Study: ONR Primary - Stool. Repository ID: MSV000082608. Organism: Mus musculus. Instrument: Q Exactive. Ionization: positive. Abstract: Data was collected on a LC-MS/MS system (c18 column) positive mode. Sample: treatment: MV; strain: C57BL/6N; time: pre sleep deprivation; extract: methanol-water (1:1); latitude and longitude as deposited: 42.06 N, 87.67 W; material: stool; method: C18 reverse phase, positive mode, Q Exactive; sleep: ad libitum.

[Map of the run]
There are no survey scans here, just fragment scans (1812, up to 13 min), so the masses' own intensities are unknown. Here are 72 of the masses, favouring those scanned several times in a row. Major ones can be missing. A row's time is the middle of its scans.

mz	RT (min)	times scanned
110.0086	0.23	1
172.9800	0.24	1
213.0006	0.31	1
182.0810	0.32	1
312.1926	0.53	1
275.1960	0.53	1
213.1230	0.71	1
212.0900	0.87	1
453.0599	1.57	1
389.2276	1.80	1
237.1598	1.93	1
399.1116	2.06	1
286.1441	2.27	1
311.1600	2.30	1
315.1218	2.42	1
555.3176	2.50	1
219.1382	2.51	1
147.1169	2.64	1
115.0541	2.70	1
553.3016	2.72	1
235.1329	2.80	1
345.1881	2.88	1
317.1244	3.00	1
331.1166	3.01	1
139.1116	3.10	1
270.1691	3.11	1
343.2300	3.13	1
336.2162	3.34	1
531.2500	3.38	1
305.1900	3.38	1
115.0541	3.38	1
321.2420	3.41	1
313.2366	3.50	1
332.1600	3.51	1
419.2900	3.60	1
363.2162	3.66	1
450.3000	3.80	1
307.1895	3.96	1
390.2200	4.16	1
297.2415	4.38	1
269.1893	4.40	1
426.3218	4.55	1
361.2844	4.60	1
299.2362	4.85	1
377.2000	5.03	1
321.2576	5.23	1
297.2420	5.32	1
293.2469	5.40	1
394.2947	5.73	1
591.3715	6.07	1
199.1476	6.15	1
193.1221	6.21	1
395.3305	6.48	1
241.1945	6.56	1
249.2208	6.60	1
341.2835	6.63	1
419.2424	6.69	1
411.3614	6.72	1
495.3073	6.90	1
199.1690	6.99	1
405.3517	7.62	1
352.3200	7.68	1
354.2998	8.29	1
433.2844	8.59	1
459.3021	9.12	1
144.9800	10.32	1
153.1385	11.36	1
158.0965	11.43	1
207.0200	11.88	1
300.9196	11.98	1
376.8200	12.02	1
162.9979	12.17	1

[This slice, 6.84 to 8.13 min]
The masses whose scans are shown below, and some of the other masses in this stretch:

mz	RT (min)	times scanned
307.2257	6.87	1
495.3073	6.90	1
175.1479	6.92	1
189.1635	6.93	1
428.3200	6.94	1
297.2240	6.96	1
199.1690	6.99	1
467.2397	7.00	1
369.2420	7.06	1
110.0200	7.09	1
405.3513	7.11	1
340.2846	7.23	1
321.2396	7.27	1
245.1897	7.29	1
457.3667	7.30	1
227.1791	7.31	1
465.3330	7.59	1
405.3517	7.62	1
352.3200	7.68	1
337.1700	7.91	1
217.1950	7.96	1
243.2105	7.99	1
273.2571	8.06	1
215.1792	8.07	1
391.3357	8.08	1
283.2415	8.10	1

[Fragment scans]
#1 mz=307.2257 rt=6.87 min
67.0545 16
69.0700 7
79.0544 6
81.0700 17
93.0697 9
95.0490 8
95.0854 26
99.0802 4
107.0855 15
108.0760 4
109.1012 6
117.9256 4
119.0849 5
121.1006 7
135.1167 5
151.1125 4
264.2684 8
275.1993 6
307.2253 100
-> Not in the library, but it fragments like FA 18:3 methyl ester offset by +13.9793 = +O -H2. Likely C19H30O3, observed as [M+H]+. Treat the relationship as a lead only.
Assigned peaks: 67.0545: C5H7+; 69.0700: C5H9+; 79.0544: C6H7+; 81.0700: C6H9+; 93.0697: C7H9+; 95.0490: C6H7O+; 95.0854: C7H11+; 107.0855: C8H11+; 109.1012: C8H13+ (C11H18O3 lost); 119.0849: C9H11+ (C10H20O3 lost); 121.1006: C9H13+ (C10H18O3 lost); 135.1167: C10H15+ (C9H16O3 lost); 151.1125: C10H15O+ (C9H16O2 lost); 275.1993: C18H27O2+ (CH4O lost); 307.2253: C19H31O3+ precursor

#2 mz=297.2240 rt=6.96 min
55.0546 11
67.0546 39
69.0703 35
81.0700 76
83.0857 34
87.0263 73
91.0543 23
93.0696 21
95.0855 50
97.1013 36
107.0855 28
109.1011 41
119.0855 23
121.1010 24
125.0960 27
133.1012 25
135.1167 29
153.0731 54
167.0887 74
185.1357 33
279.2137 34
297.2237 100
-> Level 4: C18H32OS | [M+H]+.
Assigned peaks: 55.0546: C4H7+; 67.0546: C5H7+; 69.0703: C5H9+; 81.0700: C6H9+; 83.0857: C6H11+; 87.0263: C4H7S+; 91.0543: C7H7+; 93.0696: C7H9+; 95.0855: C7H11+; 97.1013: C7H13+; 107.0855: C8H11+ (C10H22OS lost); 109.1011: C8H13+ (C10H20OS lost); 119.0855: C9H11+; 121.1010: C9H13+ (C9H20OS lost); 125.0960: C8H13O+ (C10H20S lost); 133.1012: C10H13+; 135.1167: C10H15+ (C8H18OS lost); 153.0731: C9H13S+ (C9H20O lost); 167.0887: C10H15S+ (C8H18O lost); 185.1357: C11H21S+ (C7H12O lost); 279.2137: C18H31S+ (H2O lost); 297.2237: C18H33OS+ precursor

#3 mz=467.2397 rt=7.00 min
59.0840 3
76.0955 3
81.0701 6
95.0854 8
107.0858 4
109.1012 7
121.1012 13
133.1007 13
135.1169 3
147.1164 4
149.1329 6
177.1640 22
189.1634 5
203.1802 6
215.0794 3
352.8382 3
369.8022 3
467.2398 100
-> Ion formula C26H36NaO6+; adduct and structure open. This ion alone may not settle the call.
Assigned peaks: 81.0701: C6H9+; 95.0854: C7H11+; 107.0858: C8H11+; 109.1012: C8H13+; 121.1012: C9H13+; 133.1007: C10H13+; 135.1169: C10H15+; 147.1164: C11H15+; 149.1329: C11H17+; 177.1640: C13H21+; 189.1634: C14H21+; 203.1802: C15H23+; 467.2398: C26H36NaO6+ precursor

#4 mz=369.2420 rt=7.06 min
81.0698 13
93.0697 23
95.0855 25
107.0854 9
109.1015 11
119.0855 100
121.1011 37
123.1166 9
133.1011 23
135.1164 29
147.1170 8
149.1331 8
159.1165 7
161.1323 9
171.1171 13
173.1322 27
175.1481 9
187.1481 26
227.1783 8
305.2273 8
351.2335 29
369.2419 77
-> Ion formula C24H33O3+; adduct and structure open.
Assigned peaks: 81.0698: C6H9+; 93.0697: C7H9+; 95.0855: C7H11+; 107.0854: C8H11+; 109.1015: C8H13+; 119.0855: C9H11+; 121.1011: C9H13+; 123.1166: C9H15+; 133.1011: C10H13+; 135.1164: C10H15+; 147.1170: C11H15+; 149.1331: C11H17+; 159.1165: C12H15+; 161.1323: C12H17+; 171.1171: C13H15+ (C11H18O3 lost); 173.1322: C13H17+ (C11H16O3 lost); 175.1481: C13H19+ (C11H14O3 lost); 187.1481: C14H19+ (C10H14O3 lost); 305.2273: C23H29+ (CH2O2 + H2O lost); 369.2419: C24H33O3+ precursor

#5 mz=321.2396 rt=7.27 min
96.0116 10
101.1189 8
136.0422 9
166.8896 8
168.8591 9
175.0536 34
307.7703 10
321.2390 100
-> Ion formula C18H34NaO3+; adduct and structure open. This ion alone may not settle the call.

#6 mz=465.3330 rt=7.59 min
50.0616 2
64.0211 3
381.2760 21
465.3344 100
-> Best ion formula, uncertain: C29H46NaO3+.
Possible structures for C29H46O3 [M+Na]+ (probability): Testosterone decanoate, CCCCCCCCCC(=O)OC1CCC2C3CCC4=CC(=O)CCC4(C)C3CCC12C 0.26; other 0.74
Assigned peaks: 381.2760: C24H38NaO2+ (C5H8O lost); 465.3344: C29H46NaO3+ precursor

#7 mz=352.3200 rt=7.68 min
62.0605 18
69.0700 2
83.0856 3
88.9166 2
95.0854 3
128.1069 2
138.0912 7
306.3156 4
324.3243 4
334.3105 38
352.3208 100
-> Fragments are those of a N-acylethanolamine. Mass fits NAE 20:2, C22H41NO2, as [M+H]+.
Assigned peaks: 62.0605: C2H8NO+; 69.0700: C5H9+; 83.0856: C6H11+; 95.0854: C7H11+; 128.1069: C7H14NO+; 138.0912: C8H12NO+; 306.3156: C21H40N+ (CH2O2 lost); 334.3105: C22H40NO+ (H2O lost); 352.3208: C22H42NO2+ precursor

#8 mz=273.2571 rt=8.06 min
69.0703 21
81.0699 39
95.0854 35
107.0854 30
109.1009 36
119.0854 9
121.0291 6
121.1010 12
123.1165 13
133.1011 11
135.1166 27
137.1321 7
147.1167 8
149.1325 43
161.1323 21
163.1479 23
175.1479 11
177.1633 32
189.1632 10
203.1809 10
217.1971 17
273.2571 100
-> Ion formula C20H33+; adduct and structure open.
Assigned peaks: 69.0703: C5H9+; 81.0699: C6H9+ (C14H24 lost); 95.0854: C7H11+ (C13H22 lost); 107.0854: C8H11+ (C12H22 lost); 109.1009: C8H13+ (C12H20 lost); 119.0854: C9H11+ (C11H22 lost); 121.1010: C9H13+ (C11H20 lost); 123.1165: C9H15+ (C11H18 lost); 133.1011: C10H13+ (C10H20 lost); 135.1166: C10H15+ (C10H18 lost); 137.1321: C10H17+ (C10H16 lost); 147.1167: C11H15+ (C9H18 lost); 149.1325: C11H17+ (C9H16 lost); 161.1323: C12H17+ (C8H16 lost); 163.1479: C12H19+ (C8H14 lost); 175.1479: C13H19+ (C7H14 lost); 177.1633: C13H21+ (C7H12 lost); 189.1632: C14H21+ (C6H12 lost); 273.2571: C20H33+ precursor

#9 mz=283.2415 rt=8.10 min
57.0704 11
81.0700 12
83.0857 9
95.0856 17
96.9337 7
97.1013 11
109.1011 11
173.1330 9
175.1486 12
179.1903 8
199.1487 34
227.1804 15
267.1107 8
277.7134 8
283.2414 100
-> Best ion formula, uncertain: C21H31+.
Assigned peaks: 57.0704: C4H9+; 81.0700: C6H9+; 83.0857: C6H11+; 95.0856: C7H11+ (C14H20 lost); 97.1013: C7H13+ (C14H18 lost); 109.1011: C8H13+ (C13H18 lost); 173.1330: C13H17+ (C8H14 lost); 175.1486: C13H19+ (C8H12 lost); 199.1487: C15H19+ (C6H12 lost); 283.2414: C21H31+ precursor

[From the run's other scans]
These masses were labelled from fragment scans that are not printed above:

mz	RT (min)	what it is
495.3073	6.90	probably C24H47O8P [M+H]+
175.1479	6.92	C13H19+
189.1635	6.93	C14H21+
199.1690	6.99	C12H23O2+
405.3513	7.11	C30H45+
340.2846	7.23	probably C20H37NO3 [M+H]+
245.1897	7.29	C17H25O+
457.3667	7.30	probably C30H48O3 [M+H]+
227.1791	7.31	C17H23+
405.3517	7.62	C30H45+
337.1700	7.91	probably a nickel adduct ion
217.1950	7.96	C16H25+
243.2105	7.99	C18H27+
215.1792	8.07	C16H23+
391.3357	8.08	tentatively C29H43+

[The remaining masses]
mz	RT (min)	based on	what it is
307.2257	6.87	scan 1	probably C19H30O3 [M+H]+
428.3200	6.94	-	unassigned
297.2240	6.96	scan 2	probably C18H32OS [M+H]+
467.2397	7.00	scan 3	probably C26H36NaO6+
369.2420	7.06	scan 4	C24H33O3+
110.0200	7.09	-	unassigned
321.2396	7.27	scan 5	probably C18H34NaO3+
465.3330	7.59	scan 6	tentatively C29H46NaO3+
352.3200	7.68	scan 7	NAE 20:2, C22H41NO2 [M+H]+
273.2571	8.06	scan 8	C20H33+
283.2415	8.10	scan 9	tentatively C21H31+